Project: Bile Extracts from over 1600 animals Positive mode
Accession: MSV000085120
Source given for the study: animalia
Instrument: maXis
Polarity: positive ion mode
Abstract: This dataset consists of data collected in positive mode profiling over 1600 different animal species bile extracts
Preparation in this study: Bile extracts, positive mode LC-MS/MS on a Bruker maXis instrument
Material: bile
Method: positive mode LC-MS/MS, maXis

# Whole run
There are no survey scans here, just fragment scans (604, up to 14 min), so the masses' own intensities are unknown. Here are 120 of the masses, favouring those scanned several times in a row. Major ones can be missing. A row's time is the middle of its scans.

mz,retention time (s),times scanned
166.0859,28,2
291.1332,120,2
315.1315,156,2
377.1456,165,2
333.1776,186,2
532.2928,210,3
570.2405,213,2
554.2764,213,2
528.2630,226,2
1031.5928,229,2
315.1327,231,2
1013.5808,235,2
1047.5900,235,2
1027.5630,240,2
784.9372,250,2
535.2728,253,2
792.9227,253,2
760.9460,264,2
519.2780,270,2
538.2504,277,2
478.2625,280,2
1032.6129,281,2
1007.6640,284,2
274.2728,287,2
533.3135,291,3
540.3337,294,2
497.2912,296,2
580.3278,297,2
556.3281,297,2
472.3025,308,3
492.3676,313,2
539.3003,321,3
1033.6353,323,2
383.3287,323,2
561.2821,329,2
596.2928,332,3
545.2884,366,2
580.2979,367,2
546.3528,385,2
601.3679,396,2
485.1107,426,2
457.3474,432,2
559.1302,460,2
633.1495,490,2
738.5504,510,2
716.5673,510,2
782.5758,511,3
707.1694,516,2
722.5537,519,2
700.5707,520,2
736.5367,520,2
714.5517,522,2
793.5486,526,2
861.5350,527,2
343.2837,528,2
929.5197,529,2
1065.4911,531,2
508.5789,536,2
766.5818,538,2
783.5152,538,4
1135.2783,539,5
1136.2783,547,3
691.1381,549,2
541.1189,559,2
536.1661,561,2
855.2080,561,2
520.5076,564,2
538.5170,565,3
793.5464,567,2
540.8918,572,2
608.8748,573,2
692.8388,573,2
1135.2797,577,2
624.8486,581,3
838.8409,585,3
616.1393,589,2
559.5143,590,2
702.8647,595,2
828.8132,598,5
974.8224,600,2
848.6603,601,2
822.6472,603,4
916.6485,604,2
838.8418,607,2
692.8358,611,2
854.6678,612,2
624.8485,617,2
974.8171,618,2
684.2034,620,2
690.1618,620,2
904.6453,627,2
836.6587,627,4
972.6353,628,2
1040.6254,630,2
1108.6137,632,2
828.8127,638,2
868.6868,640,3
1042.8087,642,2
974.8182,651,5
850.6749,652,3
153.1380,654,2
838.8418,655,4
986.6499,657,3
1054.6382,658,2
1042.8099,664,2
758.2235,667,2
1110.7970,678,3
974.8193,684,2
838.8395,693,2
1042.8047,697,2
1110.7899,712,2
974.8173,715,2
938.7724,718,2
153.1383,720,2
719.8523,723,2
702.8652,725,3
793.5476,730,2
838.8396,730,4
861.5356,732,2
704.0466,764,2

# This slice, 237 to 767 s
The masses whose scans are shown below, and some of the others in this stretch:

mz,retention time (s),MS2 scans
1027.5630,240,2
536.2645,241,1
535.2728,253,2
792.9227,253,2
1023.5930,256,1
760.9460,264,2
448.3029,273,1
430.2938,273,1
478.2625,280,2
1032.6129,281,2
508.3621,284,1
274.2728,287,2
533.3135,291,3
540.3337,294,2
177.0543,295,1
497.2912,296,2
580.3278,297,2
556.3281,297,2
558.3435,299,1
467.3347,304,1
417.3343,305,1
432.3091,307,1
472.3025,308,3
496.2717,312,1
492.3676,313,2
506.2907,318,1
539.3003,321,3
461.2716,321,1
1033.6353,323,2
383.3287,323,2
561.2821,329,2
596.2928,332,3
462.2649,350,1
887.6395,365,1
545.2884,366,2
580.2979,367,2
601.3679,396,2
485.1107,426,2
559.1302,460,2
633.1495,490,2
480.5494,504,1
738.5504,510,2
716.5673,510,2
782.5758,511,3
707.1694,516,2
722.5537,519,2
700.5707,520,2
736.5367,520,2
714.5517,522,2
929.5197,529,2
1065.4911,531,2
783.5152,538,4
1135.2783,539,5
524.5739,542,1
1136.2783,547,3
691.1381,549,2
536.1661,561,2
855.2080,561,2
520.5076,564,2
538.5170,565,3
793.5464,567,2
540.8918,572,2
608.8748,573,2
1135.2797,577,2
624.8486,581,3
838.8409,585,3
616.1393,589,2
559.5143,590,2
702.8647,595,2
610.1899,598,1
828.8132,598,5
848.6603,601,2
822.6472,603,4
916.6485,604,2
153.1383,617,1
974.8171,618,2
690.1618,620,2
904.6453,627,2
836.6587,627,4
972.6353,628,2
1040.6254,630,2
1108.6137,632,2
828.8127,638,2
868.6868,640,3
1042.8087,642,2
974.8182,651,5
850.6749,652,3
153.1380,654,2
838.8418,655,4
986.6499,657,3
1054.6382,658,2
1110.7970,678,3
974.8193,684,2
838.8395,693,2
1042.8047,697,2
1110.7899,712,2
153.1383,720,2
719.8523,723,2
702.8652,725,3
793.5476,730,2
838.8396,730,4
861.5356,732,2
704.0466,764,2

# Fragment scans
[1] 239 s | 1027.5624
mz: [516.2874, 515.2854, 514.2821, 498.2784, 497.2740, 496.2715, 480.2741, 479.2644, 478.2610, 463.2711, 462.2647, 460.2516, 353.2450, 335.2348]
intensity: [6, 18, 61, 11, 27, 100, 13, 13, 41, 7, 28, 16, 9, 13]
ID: Composition C52H87N2O14S2+; not identified further. Estimated probability 0.99. Class: Steroids and steroid derivatives.

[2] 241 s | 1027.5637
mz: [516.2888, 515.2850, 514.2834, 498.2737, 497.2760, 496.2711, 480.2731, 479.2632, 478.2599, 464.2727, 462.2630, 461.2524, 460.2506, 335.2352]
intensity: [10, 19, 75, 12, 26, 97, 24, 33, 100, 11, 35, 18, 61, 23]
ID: Composition C52H87N2O14S2+; not identified further. Estimated probability 0.99. Class: Steroids and steroid derivatives.

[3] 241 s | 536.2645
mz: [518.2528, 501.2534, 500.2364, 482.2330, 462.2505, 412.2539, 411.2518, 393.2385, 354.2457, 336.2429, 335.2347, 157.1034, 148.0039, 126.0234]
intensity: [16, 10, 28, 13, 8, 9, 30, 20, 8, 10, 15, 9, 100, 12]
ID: Composition C26H43NNaO7S+; not identified further. Estimated probability 0.98. Class: Steroids and steroid derivatives.
Assigned peaks: 518.2528: C26H41NNaO6S+ (H2O lost) | 157.1034: C9H17S+

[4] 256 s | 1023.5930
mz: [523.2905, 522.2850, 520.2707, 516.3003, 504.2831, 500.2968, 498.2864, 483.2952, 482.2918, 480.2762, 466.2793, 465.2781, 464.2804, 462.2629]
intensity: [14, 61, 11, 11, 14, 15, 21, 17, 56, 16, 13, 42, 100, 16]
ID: Tentative composition C52H90N2NaO12S2+. The selected precursor is its M+2 isotope peak. Estimated probability 0.57.

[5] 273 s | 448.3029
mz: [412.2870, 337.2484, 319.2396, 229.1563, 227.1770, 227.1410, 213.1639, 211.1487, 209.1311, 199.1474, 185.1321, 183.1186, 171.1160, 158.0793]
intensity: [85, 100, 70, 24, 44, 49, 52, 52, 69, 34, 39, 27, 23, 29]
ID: [M+H-H2O]+ of C26H43NO6; best candidate, uncertain: glycocholic acid, CC(CCC(=O)NCC(=O)O)C1CCC2C3C(O)CC4CC(O)CCC4(C)C3CC(O)C12C. Estimated probability 0.68. Class: Steroids and steroid derivatives.
Ranked candidates for C26H43NO6 [M+H-H2O]+: glycocholic acid, CC(CCC(=O)NCC(=O)O)C1CCC2C3C(O)CC4CC(O)CCC4(C)C3CC(O)C12C 0.68 | CC(CCC(=O)NCC(=O)O)C1CCC2C3(O)CCC4CC(O)CCC4(C)C3CC(O)C12C 0.03 | something else 0.29
Assigned peaks: 412.2870: C26H38NO3+ (2 H2O lost) | 319.2396: C24H31+ | 229.1563: C16H21O+ | 227.1770: C17H23+ | 227.1410: C16H19O+ | 213.1639: C16H21+ | 211.1487: C16H19+ | 209.1311: C16H17+ | 199.1474: C15H19+ | 185.1321: C14H17+ | 171.1160: C13H15+ | 158.0793: C7H12NO3+

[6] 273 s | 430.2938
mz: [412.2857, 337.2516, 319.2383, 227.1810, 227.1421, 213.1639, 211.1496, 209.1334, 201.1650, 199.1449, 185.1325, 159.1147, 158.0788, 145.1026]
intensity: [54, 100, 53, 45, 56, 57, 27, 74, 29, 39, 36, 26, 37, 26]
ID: Appears at about the same time as scan 5, and the two masses fit one molecule, C26H43NO6, as [M+H-H2O]+ there and [M+H-2H2O]+ here. That would make the ion C26H40NO4+.
Assigned peaks: 412.2857: C26H38NO3+ (H2O lost) | 337.2516: C24H33O+ (C2H7NO3 lost) | 319.2383: C24H31+ | 227.1810: C17H23+ | 227.1421: C16H19O+ | 213.1639: C16H21+ | 211.1496: C16H19+ | 209.1334: C16H17+ | 201.1650: C15H21+ | 185.1325: C14H17+

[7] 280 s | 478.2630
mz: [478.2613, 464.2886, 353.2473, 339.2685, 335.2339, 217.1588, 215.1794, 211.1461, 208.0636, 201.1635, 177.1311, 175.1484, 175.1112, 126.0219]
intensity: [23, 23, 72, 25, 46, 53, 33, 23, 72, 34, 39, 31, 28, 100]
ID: C26H40NO5S+; most likely C26H39NO5S as [M+H]+. No structure assigned. Estimated probability 0.88. Class: Steroids and steroid derivatives.
Ranked candidates: CC(CCC(=O)NCCS(=O)(=O)O)C1CCC2C3C=CC4=CC(=O)CCC4(C)C3CCC12C as [M+H]+ (in silico) 0.17 | CC(CCC(=O)NCCS(=O)(=O)O)C1CCC2C3C(O)CC4=CC(=O)CCC4(C)C3CCC12C as [M+H-H2O]+ 0.06 | something else 0.77
Assigned peaks: 478.2613: C26H40NO5S+ precursor | 335.2339: C24H31O+ | 217.1588: C15H21O+ | 215.1794: C16H23+ | 211.1461: C16H19+ | 208.0636: C7H14NO4S+ | 201.1635: C15H21+ | 177.1311: C9H21OS+ | 175.1484: C13H19+ | 175.1112: C12H15O+ | 126.0219: C2H8NO3S+

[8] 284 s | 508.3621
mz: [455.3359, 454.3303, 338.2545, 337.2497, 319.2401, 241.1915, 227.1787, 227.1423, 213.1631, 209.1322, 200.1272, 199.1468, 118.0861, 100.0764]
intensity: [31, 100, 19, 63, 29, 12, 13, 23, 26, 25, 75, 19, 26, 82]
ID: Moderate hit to Val-CA, CC(C)C(NC(=O)CCC(C)C1CCC2C3C(O)CC4CC(O)CCC4(C)C3CC(O)C12C)C(=O)O; C29H49NO6 as [M+H]+. The formula is firmer than the structure.
Assigned peaks: 454.3303: C29H44NO3+ (3 H2O lost) | 227.1787: C17H23+ | 227.1423: C16H19O+ | 213.1631: C16H21+ | 209.1322: C16H17+ | 200.1272: C10H18NO3+ | 199.1468: C15H19+ | 118.0861: C5H12NO2+

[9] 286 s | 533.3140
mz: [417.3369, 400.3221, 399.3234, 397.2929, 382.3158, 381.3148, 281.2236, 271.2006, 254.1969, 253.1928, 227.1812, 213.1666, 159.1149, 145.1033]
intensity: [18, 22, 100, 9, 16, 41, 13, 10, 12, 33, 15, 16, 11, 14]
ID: Level 3: C27H48O8S | [M+H]+ | CC(CCCC(C)(O)COS(=O)(=O)O)C1CCC2C3C(O)CC4CC(O)CCC4(C)C3CC(O)C12C or isomer. Class: Lipids and lipid-like molecules > Steroids and steroid derivatives.
Assigned peaks: 417.3369: C24H49O3S+ (C3O5 lost) | 381.3148: C24H45OS+ (C3H4O7 lost) | 281.2236: C21H29+ | 253.1928: C19H25+ | 227.1812: C14H27S+ | 213.1666: C13H25S+ | 159.1149: C12H15+ | 145.1033: C8H17S+

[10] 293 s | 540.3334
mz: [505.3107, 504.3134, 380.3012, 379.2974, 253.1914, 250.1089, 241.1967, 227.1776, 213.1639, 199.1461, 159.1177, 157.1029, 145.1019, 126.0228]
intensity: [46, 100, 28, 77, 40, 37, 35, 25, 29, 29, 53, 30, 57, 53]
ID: Composition C29H50NO6S+; not identified further. Estimated probability 0.99. Class: Steroids and steroid derivatives.
Assigned peaks: 504.3134: C29H46NO4S+ (2 H2O lost) | 379.2974: C27H39O+ | 227.1776: C17H23+ | 213.1639: C16H21+ | 199.1461: C15H19+ | 159.1177: C12H15+ | 157.1029: C9H17S+ | 145.1019: C11H13+ | 126.0228: C2H8NO3S+

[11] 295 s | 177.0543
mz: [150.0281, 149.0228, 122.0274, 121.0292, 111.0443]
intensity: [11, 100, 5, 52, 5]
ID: Composition C10H9O3+; not identified further. Estimated probability 0.99. Class: Benzene and substituted derivatives.
Assigned peaks: 149.0228: C8H5O3+ (C2H4 lost) | 121.0292: C7H5O2+ (C3H4O lost) | 111.0443: C6H7O2+ (C4H2O lost)

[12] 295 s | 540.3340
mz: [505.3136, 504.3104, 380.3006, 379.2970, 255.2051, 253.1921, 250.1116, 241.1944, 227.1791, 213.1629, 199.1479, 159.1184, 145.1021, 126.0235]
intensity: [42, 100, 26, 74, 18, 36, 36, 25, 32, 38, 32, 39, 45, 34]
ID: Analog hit: Taurocholic acid | CC(CCC(=O)NCCS(=O)(=O)O)C1CCC2C3C(O)CC4CC(O)CCC4(C)C3CC(O)C12C | [M+H-H2O]+ | delta +42.0470 | +C3H6. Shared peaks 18, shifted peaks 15. That gives C29H50NO6S+. The link is tentative.
Assigned peaks: 504.3104: C29H46NO4S+ (2 H2O lost) | 379.2970: C27H39O+ | 253.1921: C19H25+ | 250.1116: C10H20NO4S+ | 241.1944: C18H25+ | 227.1791: C17H23+ | 213.1629: C16H21+ | 199.1479: C15H19+ | 159.1184: C9H19S+ | 145.1021: C11H13+

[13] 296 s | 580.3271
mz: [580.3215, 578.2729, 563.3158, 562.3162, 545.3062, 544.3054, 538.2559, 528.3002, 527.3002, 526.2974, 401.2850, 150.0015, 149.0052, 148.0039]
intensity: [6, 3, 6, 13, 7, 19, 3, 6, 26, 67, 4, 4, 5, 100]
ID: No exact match. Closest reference: (((3a,7a,14a)-3,7,14-trihydroxy-24-oxocholan-24-yl)amino)ethanesulfonic acid, CC(CCC(=O)NCCS(=O)(=O)O)C1CCC2(O)C3C(O)CC4CC(O)CCC4(C)C3CCC12C ([M+Na]+ 538.2809), shifted by +42.0470 (+C3H6). 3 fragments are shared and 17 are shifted. Ion C29H51NNaO7S+, neutral C29H51NO7S. The formula is firmer than the structure.
Assigned peaks: 580.3215: C29H51NNaO7S+ precursor | 562.3162: C29H49NNaO6S+ (H2O lost)

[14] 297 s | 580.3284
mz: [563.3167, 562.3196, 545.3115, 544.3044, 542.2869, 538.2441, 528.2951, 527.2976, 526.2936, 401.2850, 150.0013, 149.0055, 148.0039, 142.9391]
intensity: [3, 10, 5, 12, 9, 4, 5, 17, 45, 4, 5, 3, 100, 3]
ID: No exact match. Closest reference: (((3a,7a,14a)-3,7,14-trihydroxy-24-oxocholan-24-yl)amino)ethanesulfonic acid, CC(CCC(=O)NCCS(=O)(=O)O)C1CCC2(O)C3C(O)CC4CC(O)CCC4(C)C3CCC12C ([M+Na]+ 538.2809), shifted by +42.0470 (+C3H6). (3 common, 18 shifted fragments) Formula C29H51NO7S, [M+Na]+. The link is tentative.
Assigned peaks: 562.3196: C29H49NNaO6S+ (H2O lost)

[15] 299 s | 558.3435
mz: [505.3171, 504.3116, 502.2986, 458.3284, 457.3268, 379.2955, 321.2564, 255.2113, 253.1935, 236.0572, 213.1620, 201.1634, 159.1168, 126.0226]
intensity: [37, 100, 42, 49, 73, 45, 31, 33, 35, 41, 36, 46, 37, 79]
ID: Comes out with scan 13, and the two masses fit one molecule, C29H51NO7S, as [M+Na]+ there and [M+H]+ here. The ion is then C29H52NO7S+.
Assigned peaks: 504.3116: C29H46NO4S+ (3 H2O lost) | 379.2955: C27H39O+ | 253.1935: C19H25+ | 236.0572: C8H14NO5S+ | 213.1620: C16H21+ | 201.1634: C15H21+ | 159.1168: C12H15+ | 126.0226: C2H8NO3S+

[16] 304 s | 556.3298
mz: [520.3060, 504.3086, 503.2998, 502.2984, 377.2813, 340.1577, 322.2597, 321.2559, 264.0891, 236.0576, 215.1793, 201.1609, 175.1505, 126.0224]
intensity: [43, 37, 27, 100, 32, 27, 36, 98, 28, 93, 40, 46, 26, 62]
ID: Composition C29H50NO7S+; not identified further. Estimated probability 1.00. Class: Steroids and steroid derivatives.
Assigned peaks: 520.3060: C29H46NO5S+ (2 H2O lost) | 502.2984: C29H44NO4S+ (3 H2O lost) | 377.2813: C27H37O+ | 340.1577: C17H26NO4S+ | 264.0891: C10H18NO5S+ | 236.0576: C8H14NO5S+ | 215.1793: C16H23+ | 175.1505: C10H23S+ | 126.0224: C2H8NO3S+

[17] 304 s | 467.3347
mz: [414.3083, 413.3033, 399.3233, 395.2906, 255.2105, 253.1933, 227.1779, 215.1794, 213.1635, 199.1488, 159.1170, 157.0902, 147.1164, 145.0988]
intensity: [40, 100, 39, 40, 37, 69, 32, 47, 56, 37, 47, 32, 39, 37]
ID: Neutral formula C27H46O6 ([M+H]+); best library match Varanic acid, SMILES CC(CCC(O)C(C)C(=O)O)C1CCC2C3C(O)CC4CC(O)CCC4(C)C3CC(O)C12C. Class: Steroids and steroid derivatives.
Assigned peaks: 413.3033: C27H41O3+ (3 H2O lost) | 395.2906: C27H39O2+ | 255.2105: C19H27+ | 253.1933: C19H25+ | 227.1779: C17H23+ | 215.1794: C16H23+ | 213.1635: C16H21+ | 199.1488: C15H19+ | 159.1170: C12H15+ | 147.1164: C11H15+

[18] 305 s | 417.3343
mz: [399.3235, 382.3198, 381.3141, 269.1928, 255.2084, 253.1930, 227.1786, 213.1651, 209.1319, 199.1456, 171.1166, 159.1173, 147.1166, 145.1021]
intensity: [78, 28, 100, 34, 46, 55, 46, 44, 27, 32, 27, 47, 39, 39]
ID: Composition C27H45O3+; not identified further. Estimated probability 0.99. Class: Steroids and steroid derivatives.
Assigned peaks: 399.3235: C27H43O2+ (H2O lost) | 381.3141: C27H41O+ (2 H2O lost) | 255.2084: C19H27+ (C8H18O3 lost) | 227.1786: C17H23+ (C10H22O3 lost) | 213.1651: C16H21+ | 209.1319: C16H17+ | 171.1166: C13H15+ | 159.1173: C12H15+ | 147.1166: C11H15+ | 145.1021: C11H13+

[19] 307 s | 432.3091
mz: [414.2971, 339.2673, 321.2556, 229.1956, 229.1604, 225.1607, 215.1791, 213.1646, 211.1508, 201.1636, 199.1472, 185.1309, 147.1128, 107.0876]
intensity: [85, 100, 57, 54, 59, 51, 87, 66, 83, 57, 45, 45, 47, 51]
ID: Composition C26H42NO4+; not identified further. Estimated probability 1.00. Class: Steroids and steroid derivatives.
Assigned peaks: 414.2971: C26H40NO3+ (H2O lost) | 339.2673: C24H35O+ (C2H7NO3 lost) | 321.2556: C24H33+ | 229.1956: C17H25+ | 229.1604: C16H21O+ | 215.1791: C16H23+ | 213.1646: C16H21+ | 201.1636: C15H21+ | 199.1472: C15H19+ | 185.1309: C14H17+

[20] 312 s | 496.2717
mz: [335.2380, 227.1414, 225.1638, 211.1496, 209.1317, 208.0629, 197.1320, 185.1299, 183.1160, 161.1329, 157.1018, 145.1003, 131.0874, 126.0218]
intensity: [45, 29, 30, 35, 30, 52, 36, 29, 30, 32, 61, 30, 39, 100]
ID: Composition C26H42NO6S+; not identified further. Estimated probability 0.97. Class: Steroids and steroid derivatives.
Assigned peaks: 227.1414: C16H19O+ | 225.1638: C17H21+ | 209.1317: C16H17+ | 208.0629: C7H14NO4S+ | 197.1320: C15H17+ | 183.1160: C14H15+ | 161.1329: C12H17+ | 157.1018: C12H13+ | 145.1003: C11H13+ | 131.0874: C7H15S+ | 126.0218: C2H8NO3S+

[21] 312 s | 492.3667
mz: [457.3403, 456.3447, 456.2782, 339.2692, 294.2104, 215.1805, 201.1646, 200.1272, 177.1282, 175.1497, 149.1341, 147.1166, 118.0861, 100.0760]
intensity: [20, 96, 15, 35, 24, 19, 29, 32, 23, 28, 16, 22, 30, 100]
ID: Composition C29H50NO5+; not identified further. Estimated probability 0.99. Class: Steroids and steroid derivatives.
Assigned peaks: 456.3447: C29H46NO3+ (2 H2O lost) | 215.1805: C16H23+ | 201.1646: C15H21+ | 200.1272: C10H18NO3+ | 177.1282: C12H17O+ | 147.1166: C11H15+ | 118.0861: C5H12NO2+ | 100.0760: C5H10NO+

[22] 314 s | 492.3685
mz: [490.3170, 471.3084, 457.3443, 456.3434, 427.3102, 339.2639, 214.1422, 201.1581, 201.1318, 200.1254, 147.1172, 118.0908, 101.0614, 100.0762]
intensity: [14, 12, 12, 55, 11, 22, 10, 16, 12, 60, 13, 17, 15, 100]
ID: Composition C29H50NO5+; not identified further. Estimated probability 0.99. Class: Steroids and steroid derivatives.
Assigned peaks: 456.3434: C29H46NO3+ (2 H2O lost) | 214.1422: C11H20NO3+ | 147.1172: C11H15+ | 100.0762: C5H10NO+

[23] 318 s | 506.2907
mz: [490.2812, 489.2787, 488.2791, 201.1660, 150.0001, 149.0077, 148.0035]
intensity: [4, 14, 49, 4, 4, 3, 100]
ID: C26H45NNaO5S+; most likely C26H45NO5S as [M+Na]+. No structure assigned. Estimated probability 0.97. Class: Steroids and steroid derivatives.
Ranked candidates for C26H45NO5S [M+Na]+: CC(CCC(=O)NCCS(=O)(=O)O)C1CCC2C3C(O)CC4CCCCC4(C)C3CCC12C 0.08 | CC(CCC(=O)NCCS(=O)(=O)O)C1CCC2C3CCC4CC(O)CCC4(C)C3CC(C)C12 0.04 | something else 0.88
Assigned peaks: 488.2791: C26H43NNaO4S+ (H2O lost)

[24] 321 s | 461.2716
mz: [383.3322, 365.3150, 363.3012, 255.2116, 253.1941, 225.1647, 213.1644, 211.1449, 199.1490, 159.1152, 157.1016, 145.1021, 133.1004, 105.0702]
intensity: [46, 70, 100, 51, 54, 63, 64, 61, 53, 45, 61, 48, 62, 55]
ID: Fragments with one fitting formula: 157.1016 C12H13+, 105.0702 C8H9+.

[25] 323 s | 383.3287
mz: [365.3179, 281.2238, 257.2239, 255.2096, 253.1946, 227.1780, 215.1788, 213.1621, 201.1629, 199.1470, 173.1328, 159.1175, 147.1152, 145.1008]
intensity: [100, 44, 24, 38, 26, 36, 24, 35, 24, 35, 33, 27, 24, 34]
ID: Composition C27H43O+; not identified further. Estimated probability 1.00. Class: Steroids and steroid derivatives.
Assigned peaks: 365.3179: C27H41+ (H2O lost) | 281.2238: C21H29+ (C6H14O lost) | 257.2239: C19H29+ (C8H14O lost) | 255.2096: C19H27+ (C8H16O lost) | 253.1946: C19H25+ (C8H18O lost) | 227.1780: C17H23+ (C10H20O lost) | 215.1788: C16H23+ (C11H20O lost) | 213.1621: C16H21+ (C11H22O lost) | 201.1629: C15H21+ (C12H22O lost) | 199.1470: C15H19+ (C12H24O lost) | 173.1328: C13H17+ | 159.1175: C12H15+ | 147.1152: C11H15+ | 145.1008: C11H13+

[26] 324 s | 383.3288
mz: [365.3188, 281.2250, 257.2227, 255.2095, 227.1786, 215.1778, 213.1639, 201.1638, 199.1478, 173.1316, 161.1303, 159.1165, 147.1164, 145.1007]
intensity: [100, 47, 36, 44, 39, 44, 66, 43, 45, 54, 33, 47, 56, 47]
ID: Composition C27H43O+; not identified further. Estimated probability 0.99. Class: Steroids and steroid derivatives.
Assigned peaks: 365.3188: C27H41+ (H2O lost) | 281.2250: C21H29+ (C6H14O lost) | 255.2095: C19H27+ (C8H16O lost) | 227.1786: C17H23+ (C10H20O lost) | 215.1778: C16H23+ (C11H20O lost) | 213.1639: C16H21+ (C11H22O lost) | 201.1638: C15H21+ (C12H22O lost) | 199.1478: C15H19+ (C12H24O lost) | 173.1316: C13H17+ | 159.1165: C12H15+ | 147.1164: C11H15+ | 145.1007: C11H13+

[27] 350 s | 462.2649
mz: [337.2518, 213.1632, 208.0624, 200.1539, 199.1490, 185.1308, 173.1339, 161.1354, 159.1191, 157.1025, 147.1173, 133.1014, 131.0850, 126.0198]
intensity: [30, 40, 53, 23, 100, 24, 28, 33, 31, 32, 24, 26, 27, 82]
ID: Level 3: related to the [M+H-2H2O]+ ion of Taurodeoxycholic acid, CC(CCC(=O)NCCS(=O)(=O)O)C1CCC2C3CCC4CC(O)CCC4(C)C3CC(O)C12C, with -H2 (-2.0157 Da). 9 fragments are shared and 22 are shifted. Ion formula C26H40NO4S+. The scaffold is a hypothesis.
Assigned peaks: 337.2518: C24H33O+ (C2H7NO3S lost) | 213.1632: C16H21+ | 208.0624: C7H14NO4S+ | 199.1490: C15H19+ | 185.1308: C14H17+ | 173.1339: C10H21S+ | 161.1354: C9H21S+ | 159.1191: C9H19S+ | 147.1173: C11H15+ | 133.1014: C10H13+ | 131.0850: C10H11+ | 126.0198: C5H4NO3+

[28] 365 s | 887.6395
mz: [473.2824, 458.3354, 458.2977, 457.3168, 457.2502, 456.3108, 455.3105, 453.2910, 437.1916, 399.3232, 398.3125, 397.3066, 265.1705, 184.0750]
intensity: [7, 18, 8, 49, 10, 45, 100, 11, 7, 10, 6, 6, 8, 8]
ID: Composition C54H88NaO8+; not identified further. Estimated probability 0.91.

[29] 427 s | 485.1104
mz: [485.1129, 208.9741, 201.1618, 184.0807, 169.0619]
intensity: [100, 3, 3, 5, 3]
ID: Composition C23H21F3N2NaO3S+; not identified further. This ion alone may not settle the call. Estimated probability 0.90.
Assigned peaks: 485.1129: C23H21F3N2NaO3S+ precursor | 201.1618: C15H21+ | 184.0807: C6H15FNO2S+

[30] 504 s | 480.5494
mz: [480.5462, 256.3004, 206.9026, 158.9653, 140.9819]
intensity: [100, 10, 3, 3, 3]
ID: Composition C33H70N+; not identified further. Estimated probability 0.92.
Ranked candidates for C33H69N [M+H]+: N-hexadecyl-N-methylhexadecan-1-amine, CCCCCCCCCCCCCCCCN(C)CCCCCCCCCCCCCCCC 0.36 | N-methyl-N-(14-methylpentadecyl)hexadecan-1-amine, CCCCCCCCCCCCCCCCN(C)CCCCCCCCCCCCCC(C)C 0.03 | something else 0.61
Assigned peaks: 480.5462: C33H70N+ precursor | 256.3004: C17H38N+

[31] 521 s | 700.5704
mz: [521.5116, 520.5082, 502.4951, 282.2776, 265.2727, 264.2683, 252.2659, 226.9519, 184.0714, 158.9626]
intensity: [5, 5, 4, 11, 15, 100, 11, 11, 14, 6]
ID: Fragments are those of a hexosylceramide. Mass fits HexCer 18:1;O2/16:0, C40H77NO8, as [M+H]+. Double-bond positions are not determined.
Assigned peaks: 521.5116: C38H65+ | 520.5082: C34H66NO2+ (C6H12O6 lost) | 282.2776: C18H36NO+ | 264.2683: C18H34N+ | 252.2659: C17H34N+

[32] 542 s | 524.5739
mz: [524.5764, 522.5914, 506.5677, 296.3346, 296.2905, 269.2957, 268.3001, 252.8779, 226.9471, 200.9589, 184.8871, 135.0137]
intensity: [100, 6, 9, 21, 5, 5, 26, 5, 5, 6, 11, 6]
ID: Tentative composition C35H74NO+.

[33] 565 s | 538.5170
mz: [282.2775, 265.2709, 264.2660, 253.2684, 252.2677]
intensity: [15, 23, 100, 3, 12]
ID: Level 3: Cer 18:1;O2/16:0 | C34H67NO3 | [M+H]+. Double-bond positions are not determined.
Assigned peaks: 282.2775: C18H36NO+ | 264.2660: C18H34N+ | 252.2677: C17H34N+

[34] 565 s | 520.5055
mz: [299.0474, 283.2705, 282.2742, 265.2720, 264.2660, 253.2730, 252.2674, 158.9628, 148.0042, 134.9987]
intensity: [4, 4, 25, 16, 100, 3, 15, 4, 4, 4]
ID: Lipid: Cer 18:1;O2/16:0 (C34H67NO3, [M+H-H2O]+).
Assigned peaks: 264.2660: C18H34N+ | 252.2674: C17H34N+

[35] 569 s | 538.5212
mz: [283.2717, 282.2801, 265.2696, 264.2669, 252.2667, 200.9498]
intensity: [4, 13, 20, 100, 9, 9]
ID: [M+H]+ of Cer 18:1;O2/16:0, C34H67NO3; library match, given at the level the spectrum supports. Double-bond positions are not determined. (ceramide).
Assigned peaks: 282.2801: C18H36NO+ | 264.2669: C18H34N+ | 252.2667: C17H34N+

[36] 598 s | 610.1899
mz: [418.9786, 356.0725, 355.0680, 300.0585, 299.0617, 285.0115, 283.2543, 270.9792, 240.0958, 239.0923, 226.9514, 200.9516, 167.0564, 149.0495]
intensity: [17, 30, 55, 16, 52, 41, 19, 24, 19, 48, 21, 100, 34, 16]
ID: Reads as siloxane background ion. A better scan would help confirm this. Estimated probability 0.90.

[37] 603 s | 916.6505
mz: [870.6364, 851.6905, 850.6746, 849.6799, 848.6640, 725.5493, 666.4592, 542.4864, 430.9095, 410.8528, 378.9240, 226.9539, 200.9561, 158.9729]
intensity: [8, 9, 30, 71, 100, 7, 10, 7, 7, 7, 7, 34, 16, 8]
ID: Tentative composition C52H90N3O10+. This ion alone may not settle the call.

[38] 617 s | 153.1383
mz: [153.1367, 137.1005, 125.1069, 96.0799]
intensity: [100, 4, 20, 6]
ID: Composition C9H17N2+; not identified further. Estimated probability 1.00.
Assigned peaks: 153.1367: C9H17N2+ precursor | 125.1069: C7H13N2+ (C2H4 lost) | 96.0799: C6H10N+ (C3H7N lost)

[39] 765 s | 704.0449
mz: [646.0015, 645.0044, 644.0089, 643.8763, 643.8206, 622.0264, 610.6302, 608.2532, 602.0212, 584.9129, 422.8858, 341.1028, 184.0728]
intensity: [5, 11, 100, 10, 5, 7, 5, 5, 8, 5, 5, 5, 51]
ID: Formula C19H21ClF3N3O20 ([M+H]+), rings plus double bonds: 9. No structure assigned.
Assigned peaks: 646.0015: C16H16ClF3N3O19+ (C3H6O lost) | 645.0044: C17H17ClF3N2O19+ (C2H5NO lost)

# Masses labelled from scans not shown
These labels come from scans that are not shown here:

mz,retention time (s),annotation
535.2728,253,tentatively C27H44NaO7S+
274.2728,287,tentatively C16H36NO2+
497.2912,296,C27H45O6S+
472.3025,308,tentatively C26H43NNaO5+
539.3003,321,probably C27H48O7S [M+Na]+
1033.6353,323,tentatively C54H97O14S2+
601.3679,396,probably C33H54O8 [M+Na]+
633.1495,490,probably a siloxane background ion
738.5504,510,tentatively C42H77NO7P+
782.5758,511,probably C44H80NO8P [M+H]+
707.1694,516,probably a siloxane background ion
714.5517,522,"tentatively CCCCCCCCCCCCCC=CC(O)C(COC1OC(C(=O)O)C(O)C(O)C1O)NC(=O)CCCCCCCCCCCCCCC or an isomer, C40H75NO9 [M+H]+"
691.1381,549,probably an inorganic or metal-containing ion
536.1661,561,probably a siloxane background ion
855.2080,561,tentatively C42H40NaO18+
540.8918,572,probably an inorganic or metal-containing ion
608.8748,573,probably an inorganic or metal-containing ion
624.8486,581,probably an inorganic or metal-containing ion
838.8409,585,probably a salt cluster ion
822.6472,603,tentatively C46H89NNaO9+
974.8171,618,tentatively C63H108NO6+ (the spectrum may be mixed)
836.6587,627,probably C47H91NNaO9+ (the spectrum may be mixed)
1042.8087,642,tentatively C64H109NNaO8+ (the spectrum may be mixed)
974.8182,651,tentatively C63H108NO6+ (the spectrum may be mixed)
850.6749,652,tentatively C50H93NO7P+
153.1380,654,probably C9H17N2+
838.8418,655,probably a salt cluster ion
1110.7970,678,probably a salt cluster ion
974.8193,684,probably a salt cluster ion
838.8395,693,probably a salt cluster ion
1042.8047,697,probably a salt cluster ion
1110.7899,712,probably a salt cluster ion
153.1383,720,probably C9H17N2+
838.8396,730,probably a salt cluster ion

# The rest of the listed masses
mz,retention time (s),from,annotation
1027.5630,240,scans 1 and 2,C52H87N2O14S2+
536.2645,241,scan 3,C26H43NNaO7S+
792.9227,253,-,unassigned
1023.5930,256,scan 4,perhaps an isotope peak of C52H90N2NaO12S2+
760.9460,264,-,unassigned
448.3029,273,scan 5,"tentatively glycocholic acid, C26H43NO6 [M+H-H2O]+"
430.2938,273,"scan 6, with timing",probably [M+H-2H2O]+ of the molecule that gives 448.3029 (tentatively glycocholic acid)
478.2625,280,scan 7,probably C26H39NO5S [M+H]+
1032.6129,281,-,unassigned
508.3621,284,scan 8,"tentatively Val-CA or an isomer, C29H49NO6 [M+H]+"
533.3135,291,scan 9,"tentatively CC(CCCC(C)(O)COS(=O)(=O)O)C1CCC2C3C(O)CC4CC(O)CCC4(C)C3CC(O)C12C or an isomer, C27H48O8S [M+H]+"
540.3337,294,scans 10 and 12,C29H50NO6S+
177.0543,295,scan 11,C10H9O3+
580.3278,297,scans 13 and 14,probably C29H51NO7S [M+Na]+
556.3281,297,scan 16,C29H50NO7S+
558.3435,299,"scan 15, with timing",probably [M+H]+ of the molecule that gives 580.3278 (C29H51NO7S)
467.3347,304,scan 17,"putatively Varanic acid, C27H46O6 [M+H]+"
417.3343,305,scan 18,C27H45O3+
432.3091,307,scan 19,C26H42NO4+
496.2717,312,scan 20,C26H42NO6S+
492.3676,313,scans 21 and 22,C29H50NO5+
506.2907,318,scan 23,probably C26H45NO5S [M+Na]+
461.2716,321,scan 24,unassigned
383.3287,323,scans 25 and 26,C27H43O+
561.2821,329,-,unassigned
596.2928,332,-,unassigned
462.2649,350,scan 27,C26H40NO4S+
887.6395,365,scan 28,C54H88NaO8+
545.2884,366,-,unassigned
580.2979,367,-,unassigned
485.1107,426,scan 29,probably C23H21F3N2NaO3S+
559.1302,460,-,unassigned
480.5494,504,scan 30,C33H70N+
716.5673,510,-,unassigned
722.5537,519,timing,probably [M+Na]+ of the molecule that gives 700.5707 (HexCer 18:1;O2/16:0)
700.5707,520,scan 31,"HexCer 18:1;O2/16:0, C40H77NO8 [M+H]+"
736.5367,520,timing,probably [M+Na]+ of the molecule that gives 714.5517 (C40H75NO9)
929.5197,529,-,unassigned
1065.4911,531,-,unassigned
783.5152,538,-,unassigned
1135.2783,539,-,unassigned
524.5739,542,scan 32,tentatively C35H74NO+
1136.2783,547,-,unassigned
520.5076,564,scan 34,"Cer 18:1;O2/16:0, C34H67NO3 [M+H-H2O]+"
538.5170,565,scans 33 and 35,"Cer 18:1;O2/16:0, C34H67NO3 [M+H]+"
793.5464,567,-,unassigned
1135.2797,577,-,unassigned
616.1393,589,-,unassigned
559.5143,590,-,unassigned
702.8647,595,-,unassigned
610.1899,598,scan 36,probably a siloxane background ion
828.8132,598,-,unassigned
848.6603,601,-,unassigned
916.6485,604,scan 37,tentatively C52H90N3O10+
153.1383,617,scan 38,C9H17N2+
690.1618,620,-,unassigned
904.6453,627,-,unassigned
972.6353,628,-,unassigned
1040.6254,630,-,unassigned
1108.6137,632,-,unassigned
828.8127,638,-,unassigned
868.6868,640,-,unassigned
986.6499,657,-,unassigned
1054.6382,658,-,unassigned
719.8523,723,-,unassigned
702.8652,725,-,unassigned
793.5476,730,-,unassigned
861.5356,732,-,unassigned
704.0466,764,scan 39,probably C19H21ClF3N3O20 [M+H]+

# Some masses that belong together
- At 273 s, 2 masses probably come from one molecule, tentatively glycocholic acid (C26H43NO6): 448.3029 [M+H-H2O]+ and 430.2938 [M+H-2H2O]+.
- At 297 s, 2 masses probably come from one molecule, C29H51NO7S: 580.3278 [M+Na]+ and 558.3435 [M+H]+.
- At 520 s, 2 masses probably come from one molecule, HexCer 18:1;O2/16:0 (C40H77NO8): 700.5707 [M+H]+ and 722.5537 [M+Na]+.
- At 522 s, 2 masses probably come from one molecule, tentatively CCCCCCCCCCCCCC=CC(O)C(COC1OC(C(=O)O)C(O)C(O)C1O)NC(=O)CCCCCCCCCCCCCCC or an isomer (C40H75NO9): 714.5517 [M+H]+ and 736.5367 [M+Na]+.